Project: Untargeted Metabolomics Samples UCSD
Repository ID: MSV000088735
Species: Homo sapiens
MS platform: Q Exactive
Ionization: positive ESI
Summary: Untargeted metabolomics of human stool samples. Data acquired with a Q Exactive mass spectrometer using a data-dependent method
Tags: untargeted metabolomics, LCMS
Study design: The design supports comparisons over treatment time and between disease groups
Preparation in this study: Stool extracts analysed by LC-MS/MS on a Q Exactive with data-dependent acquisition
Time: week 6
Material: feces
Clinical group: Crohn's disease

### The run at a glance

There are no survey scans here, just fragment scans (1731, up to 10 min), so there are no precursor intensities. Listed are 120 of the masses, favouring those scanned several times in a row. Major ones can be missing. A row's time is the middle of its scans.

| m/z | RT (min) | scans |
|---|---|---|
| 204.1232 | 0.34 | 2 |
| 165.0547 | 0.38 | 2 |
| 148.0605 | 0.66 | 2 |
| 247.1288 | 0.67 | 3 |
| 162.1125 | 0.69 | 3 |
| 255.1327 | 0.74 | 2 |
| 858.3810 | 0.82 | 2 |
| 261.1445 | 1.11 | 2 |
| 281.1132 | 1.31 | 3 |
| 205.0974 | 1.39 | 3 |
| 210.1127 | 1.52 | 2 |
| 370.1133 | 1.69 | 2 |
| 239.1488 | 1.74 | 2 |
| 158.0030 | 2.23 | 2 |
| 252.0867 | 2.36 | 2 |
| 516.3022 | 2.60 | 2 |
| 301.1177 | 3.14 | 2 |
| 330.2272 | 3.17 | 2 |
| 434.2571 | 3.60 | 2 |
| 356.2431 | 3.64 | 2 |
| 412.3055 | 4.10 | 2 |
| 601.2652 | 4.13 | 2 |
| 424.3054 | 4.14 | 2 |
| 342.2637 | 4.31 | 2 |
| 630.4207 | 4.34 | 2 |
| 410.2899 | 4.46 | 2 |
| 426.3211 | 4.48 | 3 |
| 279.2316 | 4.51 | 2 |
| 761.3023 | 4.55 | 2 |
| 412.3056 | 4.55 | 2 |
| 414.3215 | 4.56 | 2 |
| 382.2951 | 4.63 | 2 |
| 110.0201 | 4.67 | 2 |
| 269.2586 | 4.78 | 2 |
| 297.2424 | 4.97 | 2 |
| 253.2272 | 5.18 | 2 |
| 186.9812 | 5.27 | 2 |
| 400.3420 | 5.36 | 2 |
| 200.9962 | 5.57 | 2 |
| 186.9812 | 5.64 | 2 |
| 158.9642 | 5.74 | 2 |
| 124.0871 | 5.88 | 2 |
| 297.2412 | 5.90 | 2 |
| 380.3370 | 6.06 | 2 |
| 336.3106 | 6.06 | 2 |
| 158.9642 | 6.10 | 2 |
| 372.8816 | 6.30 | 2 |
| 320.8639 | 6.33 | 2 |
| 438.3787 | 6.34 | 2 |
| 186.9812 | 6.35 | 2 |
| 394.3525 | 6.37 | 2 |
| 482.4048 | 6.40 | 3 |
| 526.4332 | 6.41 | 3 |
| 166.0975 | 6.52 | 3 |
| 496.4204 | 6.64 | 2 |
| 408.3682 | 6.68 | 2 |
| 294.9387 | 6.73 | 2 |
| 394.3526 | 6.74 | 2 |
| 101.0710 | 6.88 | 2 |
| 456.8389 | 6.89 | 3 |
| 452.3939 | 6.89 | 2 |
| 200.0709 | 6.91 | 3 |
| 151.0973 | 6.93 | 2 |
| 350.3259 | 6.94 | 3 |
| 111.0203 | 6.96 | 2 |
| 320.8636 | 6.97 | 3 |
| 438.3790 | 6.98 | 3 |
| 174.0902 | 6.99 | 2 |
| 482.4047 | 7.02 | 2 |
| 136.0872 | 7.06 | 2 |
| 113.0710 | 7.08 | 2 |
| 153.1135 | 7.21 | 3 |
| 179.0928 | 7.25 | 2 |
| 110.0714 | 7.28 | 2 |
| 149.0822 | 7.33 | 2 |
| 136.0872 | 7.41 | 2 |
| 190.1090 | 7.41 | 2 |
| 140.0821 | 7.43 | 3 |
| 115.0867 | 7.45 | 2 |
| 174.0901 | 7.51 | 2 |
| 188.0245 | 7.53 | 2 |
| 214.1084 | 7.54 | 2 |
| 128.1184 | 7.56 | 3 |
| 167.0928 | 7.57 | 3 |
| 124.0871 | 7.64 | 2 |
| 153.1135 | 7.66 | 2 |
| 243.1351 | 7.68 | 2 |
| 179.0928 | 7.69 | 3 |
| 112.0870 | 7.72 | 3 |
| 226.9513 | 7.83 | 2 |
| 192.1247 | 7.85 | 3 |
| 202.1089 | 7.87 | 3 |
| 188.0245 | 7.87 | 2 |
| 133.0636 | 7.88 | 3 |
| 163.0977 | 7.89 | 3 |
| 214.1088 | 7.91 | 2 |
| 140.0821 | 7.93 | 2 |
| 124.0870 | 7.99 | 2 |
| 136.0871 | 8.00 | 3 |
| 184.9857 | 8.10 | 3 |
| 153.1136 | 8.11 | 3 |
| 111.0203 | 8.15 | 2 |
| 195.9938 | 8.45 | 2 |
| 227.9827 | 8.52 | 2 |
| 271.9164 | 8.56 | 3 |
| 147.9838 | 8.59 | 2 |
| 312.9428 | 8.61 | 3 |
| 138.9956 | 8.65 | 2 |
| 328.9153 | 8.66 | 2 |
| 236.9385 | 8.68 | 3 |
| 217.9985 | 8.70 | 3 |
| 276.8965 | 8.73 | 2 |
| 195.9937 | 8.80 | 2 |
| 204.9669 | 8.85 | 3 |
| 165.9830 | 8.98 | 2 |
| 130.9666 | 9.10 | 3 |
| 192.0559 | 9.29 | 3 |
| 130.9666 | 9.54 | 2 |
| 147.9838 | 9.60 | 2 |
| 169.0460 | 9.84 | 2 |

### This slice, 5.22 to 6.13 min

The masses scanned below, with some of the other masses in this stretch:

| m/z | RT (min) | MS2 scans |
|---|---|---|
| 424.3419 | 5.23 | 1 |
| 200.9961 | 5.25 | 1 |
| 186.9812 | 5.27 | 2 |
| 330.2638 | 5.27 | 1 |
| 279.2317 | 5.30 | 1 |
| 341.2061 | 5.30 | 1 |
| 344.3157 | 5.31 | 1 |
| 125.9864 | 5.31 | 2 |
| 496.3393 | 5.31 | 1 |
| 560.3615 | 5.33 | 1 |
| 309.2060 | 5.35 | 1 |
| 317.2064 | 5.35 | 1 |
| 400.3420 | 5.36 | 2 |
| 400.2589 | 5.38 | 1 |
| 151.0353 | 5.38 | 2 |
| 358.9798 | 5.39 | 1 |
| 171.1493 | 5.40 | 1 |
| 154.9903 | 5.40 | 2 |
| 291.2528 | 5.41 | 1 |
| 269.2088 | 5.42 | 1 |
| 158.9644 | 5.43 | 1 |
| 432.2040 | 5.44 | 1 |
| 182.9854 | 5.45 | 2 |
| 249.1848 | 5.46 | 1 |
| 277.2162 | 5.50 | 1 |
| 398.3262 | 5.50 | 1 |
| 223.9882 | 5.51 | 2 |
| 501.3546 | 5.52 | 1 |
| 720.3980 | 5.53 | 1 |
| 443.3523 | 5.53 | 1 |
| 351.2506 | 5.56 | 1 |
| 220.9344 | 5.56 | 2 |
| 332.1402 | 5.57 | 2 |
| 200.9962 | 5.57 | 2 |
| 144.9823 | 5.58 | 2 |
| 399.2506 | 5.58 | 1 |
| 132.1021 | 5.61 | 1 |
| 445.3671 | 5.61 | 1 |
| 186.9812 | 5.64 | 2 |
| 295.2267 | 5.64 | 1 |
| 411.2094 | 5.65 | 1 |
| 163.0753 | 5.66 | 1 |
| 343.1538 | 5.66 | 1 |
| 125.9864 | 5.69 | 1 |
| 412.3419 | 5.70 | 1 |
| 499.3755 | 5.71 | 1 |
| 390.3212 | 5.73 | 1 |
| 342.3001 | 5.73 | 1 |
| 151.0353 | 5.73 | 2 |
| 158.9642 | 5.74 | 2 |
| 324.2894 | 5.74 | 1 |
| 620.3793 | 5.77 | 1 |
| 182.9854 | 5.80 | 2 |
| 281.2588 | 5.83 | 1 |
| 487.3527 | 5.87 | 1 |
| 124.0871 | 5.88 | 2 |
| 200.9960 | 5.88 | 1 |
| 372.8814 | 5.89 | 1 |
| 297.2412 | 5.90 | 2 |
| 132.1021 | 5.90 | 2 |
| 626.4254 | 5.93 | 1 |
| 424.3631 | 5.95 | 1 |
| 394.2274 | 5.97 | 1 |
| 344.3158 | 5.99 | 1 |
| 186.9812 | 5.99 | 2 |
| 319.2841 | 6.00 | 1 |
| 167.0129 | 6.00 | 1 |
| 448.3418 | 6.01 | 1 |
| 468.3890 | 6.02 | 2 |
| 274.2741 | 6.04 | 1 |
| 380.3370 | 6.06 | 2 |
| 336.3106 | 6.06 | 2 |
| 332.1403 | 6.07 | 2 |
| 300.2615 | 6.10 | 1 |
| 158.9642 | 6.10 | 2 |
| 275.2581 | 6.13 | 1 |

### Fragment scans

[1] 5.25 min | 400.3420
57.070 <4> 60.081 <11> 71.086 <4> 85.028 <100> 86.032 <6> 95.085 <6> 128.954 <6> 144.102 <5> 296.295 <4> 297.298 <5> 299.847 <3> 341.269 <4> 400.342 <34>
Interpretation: Ion formula C23H46NO4+; adduct and structure open. Confidence 1.00.
Peak assignments:
  m/z 60.081 C3H10N+
  m/z 85.028 C4H5O2+
  m/z 95.085 C7H11+
  m/z 144.102 C7H14NO2+
  m/z 296.295 C19H38NO+
  m/z 400.342 C23H46NO4+ (precursor)

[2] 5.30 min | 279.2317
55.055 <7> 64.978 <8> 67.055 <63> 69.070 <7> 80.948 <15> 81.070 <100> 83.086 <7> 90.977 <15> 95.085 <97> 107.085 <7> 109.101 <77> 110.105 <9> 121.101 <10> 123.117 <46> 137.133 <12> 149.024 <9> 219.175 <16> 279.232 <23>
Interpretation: Ion formula C18H31O2+; adduct and structure open. Confidence 1.00. Likely class: Fatty Acyls.
Peak assignments:
  m/z 55.055 C4H7+
  m/z 67.055 C5H7+
  m/z 69.070 C5H9+
  m/z 81.070 C6H9+
  m/z 83.086 C6H11+
  m/z 95.085 C7H11+
  m/z 107.085 C8H11+
  m/z 109.101 C8H13+
  m/z 121.101 C9H13+
  m/z 123.117 C9H15+
  m/z 137.133 C10H17+
  m/z 219.175 C15H23O+
  m/z 279.232 C18H31O2+ (precursor)

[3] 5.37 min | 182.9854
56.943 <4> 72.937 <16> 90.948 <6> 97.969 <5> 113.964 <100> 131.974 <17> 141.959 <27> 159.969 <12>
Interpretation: Reads as inorganic or metal-containing ion. Confidence 0.80.

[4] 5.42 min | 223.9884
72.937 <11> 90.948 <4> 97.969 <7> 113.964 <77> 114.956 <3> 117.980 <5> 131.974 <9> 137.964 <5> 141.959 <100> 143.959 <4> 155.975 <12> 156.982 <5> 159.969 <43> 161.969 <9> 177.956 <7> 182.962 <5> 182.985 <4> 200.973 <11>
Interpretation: Reads as inorganic or metal-containing ion. Confidence 0.80.

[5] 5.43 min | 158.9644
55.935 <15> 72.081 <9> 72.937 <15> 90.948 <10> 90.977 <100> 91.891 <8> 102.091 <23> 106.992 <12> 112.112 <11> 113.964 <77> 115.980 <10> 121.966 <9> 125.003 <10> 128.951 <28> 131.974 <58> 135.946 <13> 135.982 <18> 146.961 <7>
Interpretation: Reads as salt cluster ion. Confidence 0.80.

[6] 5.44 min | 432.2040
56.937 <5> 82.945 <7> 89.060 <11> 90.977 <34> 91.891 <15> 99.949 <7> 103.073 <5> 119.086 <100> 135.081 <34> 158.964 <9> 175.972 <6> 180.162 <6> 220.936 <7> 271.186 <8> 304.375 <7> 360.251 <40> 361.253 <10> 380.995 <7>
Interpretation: Fragments with one fitting formula: 135.081 C9H11O+, 119.086 C9H11+, 89.060 C4H9O2+. Formula: undetermined. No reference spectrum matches.

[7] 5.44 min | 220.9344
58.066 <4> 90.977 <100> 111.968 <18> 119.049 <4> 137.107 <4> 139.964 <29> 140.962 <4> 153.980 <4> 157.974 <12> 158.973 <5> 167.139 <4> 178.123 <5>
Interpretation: Reads as inorganic or metal-containing ion. Confidence 0.80.

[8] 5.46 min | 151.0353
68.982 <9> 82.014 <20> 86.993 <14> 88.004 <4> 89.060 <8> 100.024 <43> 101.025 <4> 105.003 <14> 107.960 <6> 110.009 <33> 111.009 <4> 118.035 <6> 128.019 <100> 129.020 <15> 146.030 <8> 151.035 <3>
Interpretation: Reads as magnesium adduct ion (MgC5H7N2O2+). Confidence 0.79.

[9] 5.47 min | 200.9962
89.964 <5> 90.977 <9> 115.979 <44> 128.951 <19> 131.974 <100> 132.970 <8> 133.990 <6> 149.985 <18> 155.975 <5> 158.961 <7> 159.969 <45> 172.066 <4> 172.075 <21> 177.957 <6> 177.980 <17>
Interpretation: Reads as inorganic or metal-containing ion. Confidence 0.80.

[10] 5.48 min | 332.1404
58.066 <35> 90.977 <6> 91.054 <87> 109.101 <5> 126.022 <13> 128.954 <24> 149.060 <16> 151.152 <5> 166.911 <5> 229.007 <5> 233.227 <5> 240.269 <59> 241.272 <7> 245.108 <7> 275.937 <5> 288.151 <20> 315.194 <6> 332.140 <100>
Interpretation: C17H19FN3O3+; most likely C17H18FN3O3 as [M+H]+. No structure assigned. Confidence 0.91. Likely class: Quinolines and derivatives. A better scan would help confirm this.
Peak assignments:
  m/z 58.066 C3H8N+
  m/z 91.054 C7H7+
  m/z 109.101 C8H13+
  m/z 288.151 C16H19FN3O+
  m/z 332.140 C17H19FN3O3+ (precursor)

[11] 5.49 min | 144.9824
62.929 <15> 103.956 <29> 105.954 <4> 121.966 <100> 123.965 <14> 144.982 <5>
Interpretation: Reads as inorganic or metal-containing ion. Confidence 0.80.

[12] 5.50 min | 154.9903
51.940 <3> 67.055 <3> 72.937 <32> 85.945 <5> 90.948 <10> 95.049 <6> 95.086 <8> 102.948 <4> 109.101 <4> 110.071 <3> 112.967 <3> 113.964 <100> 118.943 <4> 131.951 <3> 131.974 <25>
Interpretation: Reads as inorganic or metal-containing ion. Confidence 0.80.

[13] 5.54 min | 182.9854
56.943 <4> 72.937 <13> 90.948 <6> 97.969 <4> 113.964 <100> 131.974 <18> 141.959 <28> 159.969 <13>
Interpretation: Reads as inorganic or metal-containing ion. Confidence 0.80.

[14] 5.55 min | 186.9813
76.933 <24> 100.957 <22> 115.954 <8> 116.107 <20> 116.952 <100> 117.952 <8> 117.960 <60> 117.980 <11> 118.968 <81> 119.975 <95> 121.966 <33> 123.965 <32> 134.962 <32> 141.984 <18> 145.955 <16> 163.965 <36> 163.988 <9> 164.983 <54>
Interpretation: Reads as inorganic or metal-containing ion. Confidence 0.80.

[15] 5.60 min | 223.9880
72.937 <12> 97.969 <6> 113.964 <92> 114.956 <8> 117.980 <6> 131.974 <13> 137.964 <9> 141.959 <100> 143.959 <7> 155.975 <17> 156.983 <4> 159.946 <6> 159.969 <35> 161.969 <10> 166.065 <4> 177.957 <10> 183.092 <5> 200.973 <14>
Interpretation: Reads as inorganic or metal-containing ion. Confidence 0.80.

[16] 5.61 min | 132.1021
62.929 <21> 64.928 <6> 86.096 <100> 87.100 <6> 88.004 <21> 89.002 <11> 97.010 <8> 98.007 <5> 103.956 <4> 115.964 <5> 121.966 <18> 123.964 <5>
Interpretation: Tentatively Leucine, CC(C)CC(N)C(=O)O or a related isomer (C6H13NO2, [M+H]+). Confidence 0.67. Likely class: Carboxylic acids and derivatives.
Peak assignments:
  m/z 86.096 C5H12N+

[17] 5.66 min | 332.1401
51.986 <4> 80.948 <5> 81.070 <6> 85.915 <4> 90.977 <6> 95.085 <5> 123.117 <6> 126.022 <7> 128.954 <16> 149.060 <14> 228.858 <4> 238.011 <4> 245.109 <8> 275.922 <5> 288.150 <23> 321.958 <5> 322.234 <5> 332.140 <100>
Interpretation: C17H19FN3O3+; most likely C17H18FN3O3 as [M+H]+. No structure assigned. Confidence 0.99.
Peak assignments:
  m/z 81.070 C6H9+
  m/z 95.085 C7H11+
  m/z 123.117 C9H15+
  m/z 149.060 C9H9O2+
  m/z 245.109 C14H14FN2O+
  m/z 288.150 C16H19FN3O+
  m/z 332.140 C17H19FN3O3+ (precursor)

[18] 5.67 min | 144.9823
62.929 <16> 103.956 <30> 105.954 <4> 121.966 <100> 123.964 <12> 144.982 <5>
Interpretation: Reads as inorganic or metal-containing ion. Confidence 0.80.

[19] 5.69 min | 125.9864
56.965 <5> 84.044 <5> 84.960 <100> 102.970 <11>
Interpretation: Reads as calcium adduct ion (CaC3H4NO2+). Confidence 0.65.

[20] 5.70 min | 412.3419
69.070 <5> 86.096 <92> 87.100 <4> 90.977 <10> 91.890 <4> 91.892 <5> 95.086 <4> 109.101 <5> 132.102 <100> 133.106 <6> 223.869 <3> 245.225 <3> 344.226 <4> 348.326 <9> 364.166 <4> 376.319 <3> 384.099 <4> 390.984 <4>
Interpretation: Ion formula C24H46NO4+; adduct and structure open. Confidence 0.98. Likely class: Carboxylic acids and derivatives. A better scan would help confirm this.
Peak assignments:
  m/z 69.070 C5H9+
  m/z 86.096 C5H12N+
  m/z 95.086 C7H11+
  m/z 109.101 C8H13+
  m/z 132.102 C6H14NO2+
  m/z 348.326 C23H42NO+

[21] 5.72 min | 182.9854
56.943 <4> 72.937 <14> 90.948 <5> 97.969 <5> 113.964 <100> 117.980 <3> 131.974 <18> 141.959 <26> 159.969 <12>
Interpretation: Reads as inorganic or metal-containing ion. Confidence 0.80.

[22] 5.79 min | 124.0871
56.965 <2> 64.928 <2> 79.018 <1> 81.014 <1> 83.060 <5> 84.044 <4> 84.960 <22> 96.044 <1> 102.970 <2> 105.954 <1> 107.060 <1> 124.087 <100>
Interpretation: Best ion formula, uncertain: C6H10N3+. The call may need more than this one scan.

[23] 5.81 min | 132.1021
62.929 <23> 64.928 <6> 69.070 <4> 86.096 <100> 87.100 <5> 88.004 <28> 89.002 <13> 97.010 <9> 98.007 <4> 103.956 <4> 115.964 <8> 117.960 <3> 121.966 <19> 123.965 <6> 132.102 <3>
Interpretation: Tentatively Leucine, CC(C)CC(N)C(=O)O or a related isomer (C6H13NO2, [M+H]+). Confidence 0.67. Likely class: Carboxylic acids and derivatives.
Peak assignments:
  m/z 69.070 C5H9+
  m/z 86.096 C5H12N+
  m/z 132.102 C6H14NO2+ (precursor)

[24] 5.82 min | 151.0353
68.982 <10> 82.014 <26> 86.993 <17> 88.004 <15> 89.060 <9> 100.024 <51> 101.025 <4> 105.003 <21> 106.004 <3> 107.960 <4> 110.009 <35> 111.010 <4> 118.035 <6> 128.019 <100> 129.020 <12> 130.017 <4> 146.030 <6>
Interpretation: Reads as magnesium adduct ion (MgC5H7N2O2+). Confidence 0.79.

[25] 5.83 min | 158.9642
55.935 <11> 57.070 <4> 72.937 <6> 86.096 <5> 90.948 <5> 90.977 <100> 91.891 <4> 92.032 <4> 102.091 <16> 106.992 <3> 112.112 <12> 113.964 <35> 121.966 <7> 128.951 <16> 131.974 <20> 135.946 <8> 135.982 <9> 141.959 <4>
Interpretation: Reads as salt cluster ion. A better scan would help confirm this. Confidence 0.78.

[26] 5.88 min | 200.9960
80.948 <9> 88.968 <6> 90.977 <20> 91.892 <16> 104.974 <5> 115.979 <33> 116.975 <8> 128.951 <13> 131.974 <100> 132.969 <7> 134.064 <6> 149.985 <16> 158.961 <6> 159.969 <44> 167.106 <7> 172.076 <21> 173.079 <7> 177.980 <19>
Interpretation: Reads as inorganic or metal-containing ion. Confidence 0.80.

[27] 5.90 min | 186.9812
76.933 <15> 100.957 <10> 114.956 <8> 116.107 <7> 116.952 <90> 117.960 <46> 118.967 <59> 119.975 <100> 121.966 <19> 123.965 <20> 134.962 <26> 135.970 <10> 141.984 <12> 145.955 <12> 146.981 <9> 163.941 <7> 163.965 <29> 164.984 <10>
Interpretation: Reads as inorganic or metal-containing ion. Confidence 0.80.

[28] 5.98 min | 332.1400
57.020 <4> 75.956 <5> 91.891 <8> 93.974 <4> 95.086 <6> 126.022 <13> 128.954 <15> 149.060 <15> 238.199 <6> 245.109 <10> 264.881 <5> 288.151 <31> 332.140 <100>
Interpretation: C17H19FN3O3+; most likely C17H18FN3O3 as [M+H]+. No structure assigned. Confidence 0.92. Likely class: Quinolines and derivatives.
Peak assignments:
  m/z 95.086 C7H11+
  m/z 245.109 C14H14FN2O+
  m/z 288.151 C16H19FN3O+
  m/z 332.140 C17H19FN3O3+ (precursor)

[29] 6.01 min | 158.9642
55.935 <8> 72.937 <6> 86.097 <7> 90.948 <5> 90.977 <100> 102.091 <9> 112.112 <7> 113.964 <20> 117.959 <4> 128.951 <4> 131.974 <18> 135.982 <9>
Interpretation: Reads as salt cluster ion. Confidence 0.80.

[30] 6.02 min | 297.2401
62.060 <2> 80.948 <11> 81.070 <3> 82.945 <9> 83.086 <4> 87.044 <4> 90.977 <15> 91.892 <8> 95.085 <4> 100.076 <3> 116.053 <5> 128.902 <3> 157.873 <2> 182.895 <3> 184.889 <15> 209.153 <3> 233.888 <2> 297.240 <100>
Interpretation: Best ion formula, uncertain: C16H34NaO3+. Another ion of the same compound would help confirm this.

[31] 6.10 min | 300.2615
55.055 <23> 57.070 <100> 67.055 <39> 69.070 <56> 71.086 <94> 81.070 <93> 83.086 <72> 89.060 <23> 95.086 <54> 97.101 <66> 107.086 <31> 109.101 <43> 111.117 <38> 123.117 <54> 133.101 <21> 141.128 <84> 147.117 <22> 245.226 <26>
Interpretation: C18H35O3+; most likely C18H34O3 as [M+H]+. No structure assigned. Confidence 0.78. Likely class: Fatty Acyls. The selected precursor is its M+1 isotope peak.

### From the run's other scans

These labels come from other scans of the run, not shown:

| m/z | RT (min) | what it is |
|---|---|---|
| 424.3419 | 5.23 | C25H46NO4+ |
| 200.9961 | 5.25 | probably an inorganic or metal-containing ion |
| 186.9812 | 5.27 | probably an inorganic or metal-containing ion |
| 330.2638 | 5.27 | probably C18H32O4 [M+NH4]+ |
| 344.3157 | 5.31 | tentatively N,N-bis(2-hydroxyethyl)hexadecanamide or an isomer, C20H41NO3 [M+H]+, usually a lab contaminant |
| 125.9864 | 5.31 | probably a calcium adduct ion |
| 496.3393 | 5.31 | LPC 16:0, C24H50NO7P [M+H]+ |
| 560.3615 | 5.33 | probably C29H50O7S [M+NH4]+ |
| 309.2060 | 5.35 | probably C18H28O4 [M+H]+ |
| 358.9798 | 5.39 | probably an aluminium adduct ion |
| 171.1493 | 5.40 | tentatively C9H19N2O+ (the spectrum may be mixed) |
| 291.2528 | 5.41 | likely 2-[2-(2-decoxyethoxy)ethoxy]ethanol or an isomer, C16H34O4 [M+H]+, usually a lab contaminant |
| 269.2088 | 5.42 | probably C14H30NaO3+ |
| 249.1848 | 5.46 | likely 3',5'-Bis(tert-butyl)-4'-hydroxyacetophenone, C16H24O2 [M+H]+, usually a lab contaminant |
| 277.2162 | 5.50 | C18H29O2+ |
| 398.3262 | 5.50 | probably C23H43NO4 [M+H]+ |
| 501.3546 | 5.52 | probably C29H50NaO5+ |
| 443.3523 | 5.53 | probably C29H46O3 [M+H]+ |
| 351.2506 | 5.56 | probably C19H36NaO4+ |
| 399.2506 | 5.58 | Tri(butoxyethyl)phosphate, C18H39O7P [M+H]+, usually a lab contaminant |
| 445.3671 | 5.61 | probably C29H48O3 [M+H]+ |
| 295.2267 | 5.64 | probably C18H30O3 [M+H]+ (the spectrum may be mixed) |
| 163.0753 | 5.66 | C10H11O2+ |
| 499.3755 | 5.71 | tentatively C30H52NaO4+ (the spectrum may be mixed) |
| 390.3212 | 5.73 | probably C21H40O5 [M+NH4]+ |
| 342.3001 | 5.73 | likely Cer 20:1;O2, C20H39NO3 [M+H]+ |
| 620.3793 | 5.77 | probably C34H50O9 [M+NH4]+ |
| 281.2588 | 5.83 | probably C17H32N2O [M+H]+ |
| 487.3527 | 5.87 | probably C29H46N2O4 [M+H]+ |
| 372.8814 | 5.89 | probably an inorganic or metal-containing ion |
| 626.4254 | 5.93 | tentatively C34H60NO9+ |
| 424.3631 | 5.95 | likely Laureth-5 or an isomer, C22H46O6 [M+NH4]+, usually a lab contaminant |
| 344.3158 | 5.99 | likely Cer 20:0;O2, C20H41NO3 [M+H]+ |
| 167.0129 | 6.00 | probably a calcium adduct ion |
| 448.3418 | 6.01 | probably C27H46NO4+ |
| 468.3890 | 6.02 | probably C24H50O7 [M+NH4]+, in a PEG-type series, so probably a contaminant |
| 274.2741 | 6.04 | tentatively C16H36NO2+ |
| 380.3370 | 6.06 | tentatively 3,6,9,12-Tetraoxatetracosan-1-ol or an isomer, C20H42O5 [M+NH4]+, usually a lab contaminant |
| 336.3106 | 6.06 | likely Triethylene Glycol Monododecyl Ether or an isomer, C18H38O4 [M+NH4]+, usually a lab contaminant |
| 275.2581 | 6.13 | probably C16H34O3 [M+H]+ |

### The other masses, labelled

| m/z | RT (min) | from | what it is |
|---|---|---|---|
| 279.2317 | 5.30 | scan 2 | C18H31O2+ |
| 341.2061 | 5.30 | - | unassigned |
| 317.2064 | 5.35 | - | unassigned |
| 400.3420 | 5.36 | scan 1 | C23H46NO4+ |
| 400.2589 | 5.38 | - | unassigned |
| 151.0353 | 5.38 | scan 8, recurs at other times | probably a magnesium adduct ion (perhaps background, or a peak's tail) |
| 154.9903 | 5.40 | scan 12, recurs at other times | probably an inorganic or metal-containing ion (perhaps background, or a peak's tail) |
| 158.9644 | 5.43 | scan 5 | probably a salt cluster ion |
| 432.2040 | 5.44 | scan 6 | unassigned |
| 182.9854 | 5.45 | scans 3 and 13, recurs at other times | probably an inorganic or metal-containing ion (perhaps background, or a peak's tail) |
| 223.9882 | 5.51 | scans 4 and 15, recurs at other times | probably an inorganic or metal-containing ion (perhaps background, or a peak's tail) |
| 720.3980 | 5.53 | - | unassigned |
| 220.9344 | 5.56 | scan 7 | probably an inorganic or metal-containing ion |
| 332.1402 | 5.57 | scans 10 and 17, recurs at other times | probably C17H18FN3O3 [M+H]+ (perhaps background, or a peak's tail) |
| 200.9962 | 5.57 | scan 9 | probably an inorganic or metal-containing ion |
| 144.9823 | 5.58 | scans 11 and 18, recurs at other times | probably an inorganic or metal-containing ion (perhaps background, or a peak's tail) |
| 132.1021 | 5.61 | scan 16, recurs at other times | tentatively Leucine or an isomer, C6H13NO2 [M+H]+ (perhaps background, or a peak's tail) |
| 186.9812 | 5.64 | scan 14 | probably an inorganic or metal-containing ion |
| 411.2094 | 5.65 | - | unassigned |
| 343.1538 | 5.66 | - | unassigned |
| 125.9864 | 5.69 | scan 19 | probably a calcium adduct ion |
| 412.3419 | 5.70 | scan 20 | probably C24H46NO4+ |
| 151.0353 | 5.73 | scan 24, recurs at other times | probably a magnesium adduct ion (perhaps background, or a peak's tail) |
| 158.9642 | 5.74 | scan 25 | probably a salt cluster ion |
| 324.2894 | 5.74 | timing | probably [M+H-H2O]+ of the molecule that gives 342.3001 (likely Cer 20:1;O2) |
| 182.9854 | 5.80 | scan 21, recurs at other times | probably an inorganic or metal-containing ion (perhaps background, or a peak's tail) |
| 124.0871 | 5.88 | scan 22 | tentatively C6H10N3+ |
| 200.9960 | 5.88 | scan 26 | probably an inorganic or metal-containing ion |
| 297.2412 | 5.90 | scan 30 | tentatively C16H34NaO3+ |
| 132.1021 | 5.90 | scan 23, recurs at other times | tentatively Leucine or an isomer, C6H13NO2 [M+H]+ (perhaps background, or a peak's tail) |
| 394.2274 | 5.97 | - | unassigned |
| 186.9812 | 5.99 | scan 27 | probably an inorganic or metal-containing ion |
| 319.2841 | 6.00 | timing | probably [M+H]+ of the molecule that gives 336.3106 (likely Triethylene Glycol Monododecyl Ether or an isomer), usually a lab contaminant |
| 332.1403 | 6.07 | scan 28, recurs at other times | probably C17H18FN3O3 [M+H]+ (perhaps background, or a peak's tail) |
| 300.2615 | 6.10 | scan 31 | perhaps an isotope peak of C18H35O3+ |
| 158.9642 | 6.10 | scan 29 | probably a salt cluster ion |

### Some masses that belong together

- At 5.73 min, 2 masses probably come from one molecule, likely Cer 20:1;O2 (C20H39NO3): 342.3001 [M+H]+ and 324.2894 [M+H-H2O]+.
- At 6.06 min, 2 masses probably come from one molecule, likely Triethylene Glycol Monododecyl Ether or an isomer (C18H38O4), usually a lab contaminant: 336.3106 [M+NH4]+ and 319.2841 [M+H]+.